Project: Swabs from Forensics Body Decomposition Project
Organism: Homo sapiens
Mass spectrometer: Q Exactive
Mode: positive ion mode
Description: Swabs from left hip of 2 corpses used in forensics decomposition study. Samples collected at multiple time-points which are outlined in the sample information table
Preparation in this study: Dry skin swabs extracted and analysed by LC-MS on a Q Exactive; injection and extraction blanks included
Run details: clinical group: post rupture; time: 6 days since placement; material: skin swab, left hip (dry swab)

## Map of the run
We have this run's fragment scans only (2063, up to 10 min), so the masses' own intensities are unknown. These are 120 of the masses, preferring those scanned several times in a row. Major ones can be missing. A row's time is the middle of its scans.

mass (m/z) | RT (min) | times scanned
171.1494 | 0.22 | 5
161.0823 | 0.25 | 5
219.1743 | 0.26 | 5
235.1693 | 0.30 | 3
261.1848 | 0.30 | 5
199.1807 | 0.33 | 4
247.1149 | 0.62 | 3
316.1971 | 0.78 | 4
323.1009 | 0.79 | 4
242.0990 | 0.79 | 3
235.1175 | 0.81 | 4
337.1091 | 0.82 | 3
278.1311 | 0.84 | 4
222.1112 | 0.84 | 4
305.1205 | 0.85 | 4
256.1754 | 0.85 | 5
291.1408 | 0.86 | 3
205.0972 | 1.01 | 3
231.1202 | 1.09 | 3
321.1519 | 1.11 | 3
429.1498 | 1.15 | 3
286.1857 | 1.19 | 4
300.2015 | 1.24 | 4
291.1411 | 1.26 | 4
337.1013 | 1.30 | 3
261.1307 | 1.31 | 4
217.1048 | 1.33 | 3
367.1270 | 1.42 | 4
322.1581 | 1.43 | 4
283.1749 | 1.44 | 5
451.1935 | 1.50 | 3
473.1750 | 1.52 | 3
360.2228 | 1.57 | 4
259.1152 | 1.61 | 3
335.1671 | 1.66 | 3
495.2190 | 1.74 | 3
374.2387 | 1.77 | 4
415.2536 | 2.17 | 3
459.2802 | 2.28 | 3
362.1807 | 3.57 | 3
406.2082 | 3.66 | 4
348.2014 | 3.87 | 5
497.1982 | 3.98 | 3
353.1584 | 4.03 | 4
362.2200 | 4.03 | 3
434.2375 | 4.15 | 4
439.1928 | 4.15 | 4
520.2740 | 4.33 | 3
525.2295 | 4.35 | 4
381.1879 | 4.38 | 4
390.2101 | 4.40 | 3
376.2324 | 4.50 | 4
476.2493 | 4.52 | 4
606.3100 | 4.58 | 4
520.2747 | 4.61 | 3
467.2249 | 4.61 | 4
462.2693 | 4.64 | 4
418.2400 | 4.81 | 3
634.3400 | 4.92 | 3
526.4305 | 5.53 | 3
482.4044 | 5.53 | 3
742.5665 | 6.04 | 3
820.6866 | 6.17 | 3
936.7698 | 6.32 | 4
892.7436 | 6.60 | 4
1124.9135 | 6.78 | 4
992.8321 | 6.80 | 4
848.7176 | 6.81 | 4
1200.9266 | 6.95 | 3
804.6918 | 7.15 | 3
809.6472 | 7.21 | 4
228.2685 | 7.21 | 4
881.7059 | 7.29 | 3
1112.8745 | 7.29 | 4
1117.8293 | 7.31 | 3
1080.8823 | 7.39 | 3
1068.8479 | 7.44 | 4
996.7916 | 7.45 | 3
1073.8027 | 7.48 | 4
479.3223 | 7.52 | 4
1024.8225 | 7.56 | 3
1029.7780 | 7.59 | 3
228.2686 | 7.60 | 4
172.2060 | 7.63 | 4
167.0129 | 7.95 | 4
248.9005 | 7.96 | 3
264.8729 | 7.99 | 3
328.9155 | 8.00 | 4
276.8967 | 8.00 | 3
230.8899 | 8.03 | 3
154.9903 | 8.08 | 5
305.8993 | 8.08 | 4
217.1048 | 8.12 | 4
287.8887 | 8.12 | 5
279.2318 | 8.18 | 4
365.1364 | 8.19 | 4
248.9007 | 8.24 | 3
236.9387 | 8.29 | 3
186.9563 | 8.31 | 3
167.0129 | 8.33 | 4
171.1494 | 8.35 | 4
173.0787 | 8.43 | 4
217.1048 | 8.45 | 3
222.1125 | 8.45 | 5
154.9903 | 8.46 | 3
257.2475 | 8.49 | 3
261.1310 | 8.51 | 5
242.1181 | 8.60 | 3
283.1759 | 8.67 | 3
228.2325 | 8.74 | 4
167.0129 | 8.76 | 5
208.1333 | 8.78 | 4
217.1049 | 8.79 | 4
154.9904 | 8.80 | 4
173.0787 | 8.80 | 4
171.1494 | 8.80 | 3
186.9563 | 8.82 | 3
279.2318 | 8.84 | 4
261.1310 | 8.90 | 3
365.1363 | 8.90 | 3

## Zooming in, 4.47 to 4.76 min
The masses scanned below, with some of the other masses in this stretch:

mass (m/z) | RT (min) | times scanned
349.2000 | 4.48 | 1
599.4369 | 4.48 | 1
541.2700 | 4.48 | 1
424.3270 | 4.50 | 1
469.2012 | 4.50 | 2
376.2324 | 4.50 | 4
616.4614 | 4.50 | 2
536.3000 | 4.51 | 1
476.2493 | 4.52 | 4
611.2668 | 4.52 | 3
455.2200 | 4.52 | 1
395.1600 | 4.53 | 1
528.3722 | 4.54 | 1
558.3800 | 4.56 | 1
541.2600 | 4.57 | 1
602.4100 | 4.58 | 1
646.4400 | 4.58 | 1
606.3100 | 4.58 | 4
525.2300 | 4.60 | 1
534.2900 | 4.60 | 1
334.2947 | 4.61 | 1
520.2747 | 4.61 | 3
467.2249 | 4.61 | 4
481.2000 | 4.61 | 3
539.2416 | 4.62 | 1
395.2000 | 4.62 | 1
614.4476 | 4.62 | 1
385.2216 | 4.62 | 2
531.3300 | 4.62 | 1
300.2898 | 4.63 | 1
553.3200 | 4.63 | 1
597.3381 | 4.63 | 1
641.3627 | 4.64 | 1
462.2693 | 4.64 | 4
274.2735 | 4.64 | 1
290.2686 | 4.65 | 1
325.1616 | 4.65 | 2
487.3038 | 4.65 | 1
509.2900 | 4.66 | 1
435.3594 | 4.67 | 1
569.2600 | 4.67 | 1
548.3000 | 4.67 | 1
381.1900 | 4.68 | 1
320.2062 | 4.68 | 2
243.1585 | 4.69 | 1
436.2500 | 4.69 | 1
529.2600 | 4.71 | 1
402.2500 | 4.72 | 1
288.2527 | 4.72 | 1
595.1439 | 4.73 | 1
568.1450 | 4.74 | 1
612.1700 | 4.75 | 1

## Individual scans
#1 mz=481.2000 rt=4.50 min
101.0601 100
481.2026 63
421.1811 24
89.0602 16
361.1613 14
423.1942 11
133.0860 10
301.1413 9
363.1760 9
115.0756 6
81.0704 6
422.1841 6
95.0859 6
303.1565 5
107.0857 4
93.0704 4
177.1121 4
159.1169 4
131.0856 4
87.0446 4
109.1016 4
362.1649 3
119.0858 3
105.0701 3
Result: C22H34NaO10+; most likely C22H34O10 as [M+Na]+. No structure assigned. Another ion of the same compound would help confirm this. (p = 0.86).
Fragment ions: 481.2026: precursor; 421.1811: C20H30NaO8+ loss of C2H4O2; 363.1760: C18H28NaO6+; 301.1413: C16H22NaO4+; 115.0756: C6H11O2+; 107.0857: C8H11+; 101.0601: C5H9O2+; 95.0859: C7H11+; 93.0704: C7H9+; 89.0602: C4H9O2+; 81.0704: C6H9+

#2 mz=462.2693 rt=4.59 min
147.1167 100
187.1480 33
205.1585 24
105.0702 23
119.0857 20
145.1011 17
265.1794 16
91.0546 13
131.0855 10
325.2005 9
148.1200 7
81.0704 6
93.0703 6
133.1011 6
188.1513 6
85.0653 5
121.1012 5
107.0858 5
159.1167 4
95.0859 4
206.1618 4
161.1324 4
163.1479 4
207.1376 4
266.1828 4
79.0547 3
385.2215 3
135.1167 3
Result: C22H40NO9+; most likely C22H36O9 as [M+NH4]+. No structure assigned. (p = 0.99).
Fragment ions: 325.2005: C18H29O5+; 265.1794: C16H25O3+; 205.1585: C14H21O+; 187.1480: C14H19+; 163.1479: C12H19+; 161.1324: C12H17+; 159.1167: C12H15+; 147.1167: C11H15+; 145.1011: C11H13+; 131.0855: C10H11+; 121.1012: C9H13+; 119.0857: C9H11+; 107.0858: C8H11+; 105.0702: C8H9+; 95.0859: C7H11+; 93.0703: C7H9+; 91.0546: C7H7+; 85.0653: C5H9O+; 81.0704: C6H9+

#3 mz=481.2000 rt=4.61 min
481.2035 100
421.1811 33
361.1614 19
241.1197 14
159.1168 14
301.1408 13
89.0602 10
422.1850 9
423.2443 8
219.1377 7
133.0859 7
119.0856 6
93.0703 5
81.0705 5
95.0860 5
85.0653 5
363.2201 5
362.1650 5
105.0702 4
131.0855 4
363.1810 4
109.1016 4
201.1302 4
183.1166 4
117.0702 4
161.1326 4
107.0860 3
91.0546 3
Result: C22H34NaO10+; most likely C22H34O10 as [M+Na]+. No structure assigned. Another ion of the same compound would help confirm this. (p = 0.86).
Fragment ions: 481.2035: precursor; 421.1811: C20H30NaO8+ loss of C2H4O2; 363.2201: C21H31O5+; 301.1408: C16H22NaO4+; 241.1197: C14H18NaO2+; 161.1326: C12H17+; 159.1168: C12H15+; 131.0855: C10H11+; 119.0856: C9H11+; 117.0702: C9H9+; 109.1016: C8H13+; 107.0860: C8H11+; 105.0702: C8H9+; 95.0860: C7H11+; 93.0703: C7H9+; 91.0546: C7H7+; 89.0602: C4H9O2+; 85.0653: C5H9O+; 81.0705: C6H9+

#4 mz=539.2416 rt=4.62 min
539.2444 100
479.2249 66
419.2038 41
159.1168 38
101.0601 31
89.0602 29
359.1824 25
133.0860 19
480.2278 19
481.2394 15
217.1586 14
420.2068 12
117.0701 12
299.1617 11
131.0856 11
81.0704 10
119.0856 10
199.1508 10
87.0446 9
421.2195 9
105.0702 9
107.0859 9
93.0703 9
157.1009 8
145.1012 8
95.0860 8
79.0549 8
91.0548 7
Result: C25H40NaO11+; most likely C25H40O11 as [M+Na]+. No structure assigned. Another ion of the same compound would help confirm this. (p = 0.89).
Fragment ions: 539.2444: precursor; 479.2249: C23H36NaO9+ loss of C2H4O2; 359.1824: C19H28NaO5+; 299.1617: C17H24NaO3+; 159.1168: C12H15+; 157.1009: C12H13+; 145.1012: C11H13+; 131.0856: C10H11+; 119.0856: C9H11+; 117.0701: C9H9+; 107.0859: C8H11+; 105.0702: C8H9+; 101.0601: C5H9O2+; 95.0860: C7H11+; 93.0703: C7H9+; 91.0548: C7H7+; 89.0602: C4H9O2+; 87.0446: C4H7O2+; 81.0704: C6H9+; 79.0549: C6H7+

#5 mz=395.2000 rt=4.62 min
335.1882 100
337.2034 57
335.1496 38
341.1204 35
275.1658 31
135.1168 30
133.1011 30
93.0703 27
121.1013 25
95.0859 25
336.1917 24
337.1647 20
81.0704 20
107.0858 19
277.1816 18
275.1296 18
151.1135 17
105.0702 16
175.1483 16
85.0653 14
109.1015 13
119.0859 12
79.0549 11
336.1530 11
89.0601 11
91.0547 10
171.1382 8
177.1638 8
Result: Low-mass fragments fit 151.1135 C10H15O+, 89.0601 C4H9O2+, 81.0704 C6H9+, 79.0549 C6H7+.

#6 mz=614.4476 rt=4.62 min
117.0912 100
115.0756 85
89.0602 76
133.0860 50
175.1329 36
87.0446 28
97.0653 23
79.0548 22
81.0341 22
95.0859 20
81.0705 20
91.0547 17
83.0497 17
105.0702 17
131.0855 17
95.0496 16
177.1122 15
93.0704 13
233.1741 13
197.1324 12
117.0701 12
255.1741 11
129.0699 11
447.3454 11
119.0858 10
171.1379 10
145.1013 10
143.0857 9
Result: Tentative composition C30H64NO11+. This spectrum alone may not be enough to confirm it. (p = 0.60).
Fragment ions: 255.1741: C18H23O+; 233.1741: C12H25O4+; 197.1324: C15H17+; 175.1329: C9H19O3+; 171.1379: C10H19O2+; 145.1013: C11H13+; 143.0857: C11H11+; 131.0855: C10H11+; 129.0699: C10H9+; 119.0858: C9H11+; 117.0912: C6H13O2+; 117.0701: C9H9+; 115.0756: C6H11O2+; 105.0702: C8H9+; 97.0653: C6H9O+; 95.0859: C7H11+; 95.0496: C6H7O+; 93.0704: C7H9+; 91.0547: C7H7+; 89.0602: C4H9O2+; 87.0446: C4H7O2+; 83.0497: C5H7O+; 81.0705: C6H9+; 81.0341: C5H5O+; 79.0548: C6H7+
Structure candidates for C30H60O11 [M+NH4]+, most likely first: CCCCCCCCCCCC(=O)OCCOCCOCCOCCOCCOCCOCCOCCOCCO (0.35); not listed (0.65)

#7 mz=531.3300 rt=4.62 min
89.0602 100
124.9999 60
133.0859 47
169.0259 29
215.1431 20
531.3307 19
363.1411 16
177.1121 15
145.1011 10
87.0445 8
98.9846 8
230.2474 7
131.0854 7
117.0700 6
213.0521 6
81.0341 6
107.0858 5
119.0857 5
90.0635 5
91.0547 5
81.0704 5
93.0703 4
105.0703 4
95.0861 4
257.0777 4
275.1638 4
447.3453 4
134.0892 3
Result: Low-mass fragments fit 89.0602 C4H9O2+, 87.0445 C4H7O2+. Possible markers: 89.0602 (polyethylene glycol unit).

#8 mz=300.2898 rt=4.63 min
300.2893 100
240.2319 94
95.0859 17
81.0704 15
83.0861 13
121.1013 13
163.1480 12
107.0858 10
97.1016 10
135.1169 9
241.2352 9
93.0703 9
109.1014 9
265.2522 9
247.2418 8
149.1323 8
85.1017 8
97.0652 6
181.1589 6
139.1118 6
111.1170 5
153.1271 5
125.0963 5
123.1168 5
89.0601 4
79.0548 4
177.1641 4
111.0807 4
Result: Tentative composition C18H38NO2+. (p = 0.85).
Fragment ions: 300.2893: precursor; 265.2522: C18H33O+ loss of H2O + NH3; 247.2418: C18H31+ loss of 2 H2O + NH3; 240.2319: C15H30NO+ loss of C3H8O; 163.1480: C12H19+; 153.1271: C10H17O+; 149.1323: C11H17+; 139.1118: C9H15O+; 135.1169: C10H15+; 125.0963: C8H13O+; 123.1168: C9H15+; 121.1013: C9H13+; 111.1170: C8H15+; 111.0807: C7H11O+; 109.1014: C8H13+; 107.0858: C8H11+; 97.1016: C7H13+; 97.0652: C6H9O+; 95.0859: C7H11+; 93.0703: C7H9+; 85.1017: C6H13+; 83.0861: C6H11+; 81.0704: C6H9+; 79.0548: C6H7+

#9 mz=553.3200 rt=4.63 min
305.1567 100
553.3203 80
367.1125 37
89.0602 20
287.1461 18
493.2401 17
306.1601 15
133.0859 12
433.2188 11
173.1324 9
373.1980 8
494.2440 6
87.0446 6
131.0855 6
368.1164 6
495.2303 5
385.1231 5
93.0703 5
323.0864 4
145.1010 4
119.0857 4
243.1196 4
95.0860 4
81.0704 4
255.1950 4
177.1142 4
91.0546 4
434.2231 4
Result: Low-mass fragments fit 89.0602 C4H9O2+, 87.0446 C4H7O2+. Possible markers: 89.0602 (polyethylene glycol unit).

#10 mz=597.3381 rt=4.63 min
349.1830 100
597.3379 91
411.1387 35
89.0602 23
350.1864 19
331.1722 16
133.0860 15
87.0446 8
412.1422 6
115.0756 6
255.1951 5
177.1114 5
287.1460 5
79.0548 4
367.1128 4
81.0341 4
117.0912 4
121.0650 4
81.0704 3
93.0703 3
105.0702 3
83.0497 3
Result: Low-mass fragments fit 89.0602 C4H9O2+, 87.0446 C4H7O2+. Possible markers: 89.0602 (polyethylene glycol unit).

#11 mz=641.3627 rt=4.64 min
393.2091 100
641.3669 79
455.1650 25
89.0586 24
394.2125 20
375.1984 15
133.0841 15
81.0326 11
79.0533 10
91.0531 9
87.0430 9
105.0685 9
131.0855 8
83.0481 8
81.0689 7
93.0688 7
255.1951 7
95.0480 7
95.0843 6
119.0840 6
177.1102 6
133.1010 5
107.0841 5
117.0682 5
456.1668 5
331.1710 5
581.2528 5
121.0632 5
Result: Low-mass fragments fit 89.0586 C4H9O2+, 87.0430 C4H7O2+. Possible markers: 89.0586 (polyethylene glycol unit).

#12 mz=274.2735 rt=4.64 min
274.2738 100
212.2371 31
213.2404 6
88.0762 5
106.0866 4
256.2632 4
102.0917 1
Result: Tentatively Lauryldiethanolamine, CCCCCCCCCCCCN(CCO)CCO or a related isomer (C16H35NO2, [M+H]+). (p = 0.68).
Fragment ions: 274.2738: precursor; 256.2632: C16H34NO+ loss of H2O; 212.2371: C14H30N+ loss of C2H6O2; 106.0866: C4H12NO2+; 102.0917: C5H12NO+; 88.0762: C4H10NO+

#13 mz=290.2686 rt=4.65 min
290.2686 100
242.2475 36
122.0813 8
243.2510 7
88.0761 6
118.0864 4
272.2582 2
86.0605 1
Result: C16H36NO3+; most likely C16H35NO3 as [M+H]+. No structure assigned. (p = 0.81).
Fragment ions: 290.2686: precursor; 272.2582: C16H34NO2+ loss of H2O; 242.2475: C15H32NO+ loss of CH4O2; 122.0813: C4H12NO3+; 118.0864: C5H12NO2+; 88.0761: C4H10NO+
Structure candidates for C16H35NO3 [M+H]+, most likely first: N,N-bis(2-hydroxyethyl)dodecan-1-amine oxide, CCCCCCCCCCCC[N+]([O-])(CCO)CCO (0.46); not listed (0.54)

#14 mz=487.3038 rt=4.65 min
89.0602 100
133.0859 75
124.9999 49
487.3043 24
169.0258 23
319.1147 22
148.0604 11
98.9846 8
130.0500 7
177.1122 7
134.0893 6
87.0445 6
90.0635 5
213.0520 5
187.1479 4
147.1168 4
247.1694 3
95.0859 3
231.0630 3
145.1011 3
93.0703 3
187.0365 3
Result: Tentatively CCCCCCCCCCCCOCCOCCOCCOCCOCCOP(=O)(O)O or a related isomer (C22H47O9P, [M+H]+). This scan alone may not settle the call. (p = 0.59).
Fragment ions: 487.3043: precursor; 319.1147: C10H24O9P+; 213.0520: C6H14O6P+; 169.0258: C4H10O5P+; 124.9999: C2H6O4P+; 98.9846: H4O4P+; 89.0602: C4H9O2+; 87.0445: C4H7O2+

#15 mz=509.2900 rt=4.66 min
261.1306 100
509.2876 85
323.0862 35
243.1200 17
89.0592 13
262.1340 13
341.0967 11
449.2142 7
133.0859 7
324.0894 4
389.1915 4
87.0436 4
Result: Tentative composition C22H47NaO9P+. Another ion of the same compound would help confirm this. (p = 0.60).
Fragment ions: 509.2876: precursor; 389.1915: C15H34O9P+; 341.0967: C10H23NaO9P+; 323.0862: C10H21NaO8P+; 89.0592: C4H9O2+; 87.0436: C4H7O2+

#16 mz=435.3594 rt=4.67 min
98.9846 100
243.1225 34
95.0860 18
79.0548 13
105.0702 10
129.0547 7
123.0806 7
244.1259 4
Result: Tentatively Tris(2-ethylhexyl)phosphate, CCCCC(CC)COP(=O)(OCC(CC)CCCC)OCC(CC)CCCC or a related isomer (C24H51O4P, [M+H]+). (p = 0.61).
Fragment ions: 123.0806: C8H11O+; 105.0702: C8H9+; 98.9846: H4O4P+; 95.0860: C7H11+; 79.0548: C6H7+
Structure candidates for C24H51O4P [M+H]+, most likely first: Tris(2-ethylhexyl)phosphate, CCCCC(CC)COP(=O)(OCC(CC)CCCC)OCC(CC)CCCC (0.44); not listed (0.56)

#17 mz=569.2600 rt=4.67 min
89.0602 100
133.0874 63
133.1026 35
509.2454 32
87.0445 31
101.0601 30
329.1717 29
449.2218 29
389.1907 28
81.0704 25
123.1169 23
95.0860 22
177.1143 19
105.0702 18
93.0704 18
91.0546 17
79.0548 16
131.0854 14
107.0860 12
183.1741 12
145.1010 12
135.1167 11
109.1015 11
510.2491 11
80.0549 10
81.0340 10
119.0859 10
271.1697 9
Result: Tentative composition C26H42NaO12+. Another ion of the same compound would help confirm this. (p = 0.71).
Fragment ions: 449.2218: C24H33O8+; 389.1907: C20H30NaO6+; 329.1717: C18H26NaO4+; 183.1741: C12H23O+; 145.1010: C11H13+; 135.1167: C10H15+; 131.0854: C10H11+; 123.1169: C9H15+; 119.0859: C9H11+; 109.1015: C8H13+; 107.0860: C8H11+; 105.0702: C8H9+; 101.0601: C5H9O2+; 95.0860: C7H11+; 93.0704: C7H9+; 91.0546: C7H7+; 89.0602: C4H9O2+; 87.0445: C4H7O2+; 81.0704: C6H9+; 81.0340: C5H5O+; 79.0548: C6H7+

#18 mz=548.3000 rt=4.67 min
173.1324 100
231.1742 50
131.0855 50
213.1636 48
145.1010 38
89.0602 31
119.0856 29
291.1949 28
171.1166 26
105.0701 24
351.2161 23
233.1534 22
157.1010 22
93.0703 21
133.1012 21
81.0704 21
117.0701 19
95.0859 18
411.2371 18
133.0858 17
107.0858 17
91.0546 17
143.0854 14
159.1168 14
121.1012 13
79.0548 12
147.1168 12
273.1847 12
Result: C26H46NO11+; most likely C26H42O11 as [M+NH4]+. No structure assigned. (p = 0.94).
Fragment ions: 411.2371: C22H35O7+; 351.2161: C20H31O5+; 291.1949: C18H27O3+; 273.1847: C18H25O2+; 233.1534: C15H21O2+; 231.1742: C16H23O+; 213.1636: C16H21+; 173.1324: C13H17+; 171.1166: C13H15+; 159.1168: C12H15+; 157.1010: C12H13+; 147.1168: C11H15+; 145.1010: C11H13+; 143.0854: C11H11+; 131.0855: C10H11+; 121.1012: C9H13+; 119.0856: C9H11+; 117.0701: C9H9+; 107.0858: C8H11+; 105.0701: C8H9+; 95.0859: C7H11+; 93.0703: C7H9+; 91.0546: C7H7+; 89.0602: C4H9O2+; 81.0704: C6H9+; 79.0548: C6H7+

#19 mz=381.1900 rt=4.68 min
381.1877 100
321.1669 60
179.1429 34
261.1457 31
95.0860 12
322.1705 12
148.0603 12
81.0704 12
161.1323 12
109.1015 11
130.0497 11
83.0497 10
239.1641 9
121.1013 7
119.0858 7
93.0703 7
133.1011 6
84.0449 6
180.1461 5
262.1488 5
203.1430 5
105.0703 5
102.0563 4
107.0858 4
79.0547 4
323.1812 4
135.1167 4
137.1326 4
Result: C18H30NaO7+; most likely C18H30O7 as [M+Na]+. No structure assigned. (p = 0.94).
Fragment ions: 381.1877: precursor; 323.1812: C16H28NaO5+ loss of C2H2O2; 321.1669: C16H26NaO5+ loss of C2H4O2; 261.1457: C14H22NaO3+; 161.1323: C12H17+; 137.1326: C10H17+; 135.1167: C10H15+; 121.1013: C9H13+; 119.0858: C9H11+; 109.1015: C8H13+; 107.0858: C8H11+; 105.0703: C8H9+; 95.0860: C7H11+; 93.0703: C7H9+; 83.0497: C5H7O+; 81.0704: C6H9+; 79.0547: C6H7+

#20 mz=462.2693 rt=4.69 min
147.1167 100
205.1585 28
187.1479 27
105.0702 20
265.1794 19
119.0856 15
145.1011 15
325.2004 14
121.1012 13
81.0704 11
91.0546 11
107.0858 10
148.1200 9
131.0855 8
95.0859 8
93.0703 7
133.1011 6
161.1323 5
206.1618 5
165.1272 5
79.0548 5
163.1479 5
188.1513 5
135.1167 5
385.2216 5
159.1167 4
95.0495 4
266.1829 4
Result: C22H40NO9+; most likely C22H36O9 as [M+NH4]+. No structure assigned. (p = 0.98).
Fragment ions: 385.2216: C20H33O7+ loss of C2H7NO2; 325.2004: C18H29O5+; 265.1794: C16H25O3+; 205.1585: C14H21O+; 187.1479: C14H19+; 165.1272: C11H17O+; 163.1479: C12H19+; 161.1323: C12H17+; 159.1167: C12H15+; 147.1167: C11H15+; 145.1011: C11H13+; 135.1167: C10H15+; 131.0855: C10H11+; 121.1012: C9H13+; 119.0856: C9H11+; 107.0858: C8H11+; 105.0702: C8H9+; 95.0859: C7H11+; 95.0495: C6H7O+; 93.0703: C7H9+; 91.0546: C7H7+; 81.0704: C6H9+; 79.0548: C6H7+

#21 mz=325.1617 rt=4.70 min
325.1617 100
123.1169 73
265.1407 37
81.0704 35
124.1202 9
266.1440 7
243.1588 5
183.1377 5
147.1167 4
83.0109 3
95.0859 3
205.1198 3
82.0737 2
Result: C15H26NaO6+; most likely C15H26O6 as [M+Na]+. No structure assigned. (p = 0.98).
Fragment ions: 325.1617: precursor; 265.1407: C13H22NaO4+ loss of C2H4O2; 147.1167: C11H15+; 123.1169: C9H15+; 95.0859: C7H11+; 83.0109: C2H4NaO2+; 81.0704: C6H9+
Structure candidates for C15H26O6 [M+Na]+, most likely first: (3,6-diacetyloxy-2,4-dimethylheptyl) acetate, CC(=O)OCC(C)C(OC(C)=O)C(C)CC(C)OC(C)=O (0.05); [(3R,4S,6R)-4,6-diacetyloxy-7-methyloctan-3-yl] acetate, CCC(OC(C)=O)C(CC(OC(C)=O)C(C)C)OC(C)=O (0.04); CCCCCC(OC(C)=O)C(CCOC(C)=O)OC(C)=O (in silico) (0.03); not listed (0.88)

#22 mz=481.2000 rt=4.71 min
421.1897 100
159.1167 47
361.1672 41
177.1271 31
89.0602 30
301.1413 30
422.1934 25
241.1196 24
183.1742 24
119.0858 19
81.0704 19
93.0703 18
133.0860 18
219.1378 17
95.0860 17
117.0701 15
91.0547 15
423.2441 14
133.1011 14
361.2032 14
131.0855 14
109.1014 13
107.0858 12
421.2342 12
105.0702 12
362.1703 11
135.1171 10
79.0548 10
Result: C22H34NaO10+; most likely C22H34O10 as [M+Na]+. No structure assigned. Another ion of the same compound would help confirm this. (p = 0.80).
Fragment ions: 421.1897: C22H29O8+; 361.1672: C20H25O6+; 301.1413: C16H22NaO4+; 241.1196: C14H18NaO2+; 183.1742: C12H23O+; 159.1167: C12H15+; 135.1171: C10H15+; 131.0855: C10H11+; 119.0858: C9H11+; 117.0701: C9H9+; 109.1014: C8H13+; 107.0858: C8H11+; 105.0702: C8H9+; 95.0860: C7H11+; 93.0703: C7H9+; 91.0547: C7H7+; 89.0602: C4H9O2+; 81.0704: C6H9+; 79.0548: C6H7+

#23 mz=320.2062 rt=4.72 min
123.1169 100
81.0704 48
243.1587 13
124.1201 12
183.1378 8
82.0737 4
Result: Appears at about the same time as scan 21, and the two masses fit one molecule, C15H26O6, as [M+Na]+ there and [M+NH4]+ here. So this ion is probably C15H30NO6+.
Fragment ions: 243.1587: C13H23O4+ loss of C2H7NO2; 183.1378: C11H19O2+; 123.1169: C9H15+; 81.0704: C6H9+
Structure candidates for C15H26O6 [M+NH4]+, most likely first: 2,2-bis(acetyloxymethyl)heptyl acetate, CCCCCC(COC(C)=O)(COC(C)=O)COC(C)=O (0.32); (6,7-diacetyloxy-5-ethylheptyl) acetate, CCC(CCCCOC(C)=O)C(COC(C)=O)OC(C)=O (0.04); CCCCCCC(OC(C)=O)C(COC(C)=O)OC(C)=O (in silico) (0.04); not listed (0.60)

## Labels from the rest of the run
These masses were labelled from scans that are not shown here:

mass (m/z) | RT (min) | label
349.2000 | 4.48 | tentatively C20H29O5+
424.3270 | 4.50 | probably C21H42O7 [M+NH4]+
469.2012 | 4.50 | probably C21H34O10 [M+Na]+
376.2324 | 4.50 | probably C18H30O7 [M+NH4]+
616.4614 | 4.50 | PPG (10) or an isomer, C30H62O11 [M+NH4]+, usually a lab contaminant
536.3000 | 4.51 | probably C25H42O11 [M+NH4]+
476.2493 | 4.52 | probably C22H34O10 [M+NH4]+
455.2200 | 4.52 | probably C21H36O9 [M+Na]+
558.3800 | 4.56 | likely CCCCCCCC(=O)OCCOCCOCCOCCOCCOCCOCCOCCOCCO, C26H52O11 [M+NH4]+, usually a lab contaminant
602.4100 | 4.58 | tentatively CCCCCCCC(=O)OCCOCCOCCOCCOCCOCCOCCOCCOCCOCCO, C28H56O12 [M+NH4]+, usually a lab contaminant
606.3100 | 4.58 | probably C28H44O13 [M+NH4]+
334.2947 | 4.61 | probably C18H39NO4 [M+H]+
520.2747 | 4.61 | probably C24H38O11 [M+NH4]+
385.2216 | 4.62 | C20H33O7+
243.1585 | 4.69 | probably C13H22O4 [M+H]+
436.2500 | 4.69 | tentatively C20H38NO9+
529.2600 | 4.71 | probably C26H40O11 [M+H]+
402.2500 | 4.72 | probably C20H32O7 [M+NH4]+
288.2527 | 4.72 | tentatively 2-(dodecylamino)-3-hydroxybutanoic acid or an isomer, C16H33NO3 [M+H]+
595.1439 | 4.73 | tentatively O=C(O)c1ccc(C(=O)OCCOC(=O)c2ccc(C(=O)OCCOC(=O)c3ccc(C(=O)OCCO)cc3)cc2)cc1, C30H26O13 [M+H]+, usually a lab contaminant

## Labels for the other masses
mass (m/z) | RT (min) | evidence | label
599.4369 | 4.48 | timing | probably [M+H]+ of the molecule that gives 616.4614 (PPG (10) or an isomer), usually a lab contaminant
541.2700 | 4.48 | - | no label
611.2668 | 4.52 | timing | probably [M+Na]+ of the molecule that gives 606.3100 (C28H44O13)
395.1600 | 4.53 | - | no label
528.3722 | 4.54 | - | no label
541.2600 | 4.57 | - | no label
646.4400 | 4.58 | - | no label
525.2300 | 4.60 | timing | probably [M+Na]+ of the molecule that gives 520.2747 (C24H38O11)
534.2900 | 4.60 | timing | probably [M+NH4]+ of the molecule that gives 539.2416 (C25H40O11)
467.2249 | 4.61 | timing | probably [M+Na]+ of the molecule that gives 462.2693 (C22H36O9)
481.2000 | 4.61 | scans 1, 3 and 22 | probably C22H34O10 [M+Na]+
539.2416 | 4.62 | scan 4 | probably C25H40O11 [M+Na]+
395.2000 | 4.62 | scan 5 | no label
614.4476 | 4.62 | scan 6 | tentatively C30H64NO11+
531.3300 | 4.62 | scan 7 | no label
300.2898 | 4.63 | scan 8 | tentatively C18H38NO2+
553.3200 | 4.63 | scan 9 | no label
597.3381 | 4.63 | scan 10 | no label
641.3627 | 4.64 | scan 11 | no label
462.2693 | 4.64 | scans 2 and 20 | probably C22H36O9 [M+NH4]+
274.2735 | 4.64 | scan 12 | tentatively Lauryldiethanolamine or an isomer, C16H35NO2 [M+H]+, usually a lab contaminant
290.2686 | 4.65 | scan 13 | probably C16H35NO3 [M+H]+
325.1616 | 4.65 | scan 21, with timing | probably [M+Na]+ of the molecule that gives 320.2062 (C15H26O6)
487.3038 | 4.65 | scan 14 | tentatively CCCCCCCCCCCCOCCOCCOCCOCCOCCOP(=O)(O)O or an isomer, C22H47O9P [M+H]+, usually a lab contaminant
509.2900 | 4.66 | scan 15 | tentatively C22H47NaO9P+
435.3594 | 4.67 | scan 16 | tentatively Tris(2-ethylhexyl)phosphate or an isomer, C24H51O4P [M+H]+, usually a lab contaminant
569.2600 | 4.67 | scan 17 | tentatively C26H42NaO12+
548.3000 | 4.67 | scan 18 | probably C26H42O11 [M+NH4]+
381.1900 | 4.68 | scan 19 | probably C18H30O7 [M+Na]+
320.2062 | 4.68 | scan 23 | probably C15H26O6 [M+NH4]+
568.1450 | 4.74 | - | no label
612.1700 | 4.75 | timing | probably [M+NH4]+ of the molecule that gives 595.1439 (C30H26O13), usually a lab contaminant

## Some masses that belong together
- At 4.50 min, 2 masses probably come from one molecule, PPG (10) or an isomer (C30H62O11), usually a lab contaminant: 616.4614 [M+NH4]+ and 599.4369 [M+H]+.
- At 4.58 min, 2 masses probably come from one molecule, C28H44O13: 606.3100 [M+NH4]+ and 611.2668 [M+Na]+.
- At 4.61 min, 2 masses probably come from one molecule, C24H38O11: 520.2747 [M+NH4]+ and 525.2300 [M+Na]+.
- At 4.62 min, 2 masses probably come from one molecule, C25H40O11: 539.2416 [M+Na]+ and 534.2900 [M+NH4]+.
- At 4.64 min, 2 masses probably come from one molecule, C22H36O9: 462.2693 [M+NH4]+ and 467.2249 [M+Na]+.
- At 4.68 min, 2 masses probably come from one molecule, C15H26O6: 320.2062 [M+NH4]+ and 325.1616 [M+Na]+.
- At 4.73 min, 2 masses probably come from one molecule, tentatively O=C(O)c1ccc(C(=O)OCCOC(=O)c2ccc(C(=O)OCCOC(=O)c3ccc(C(=O)OCCO)cc3)cc2)cc1 (C30H26O13), usually a lab contaminant: 595.1439 [M+H]+ and 612.1700 [M+NH4]+.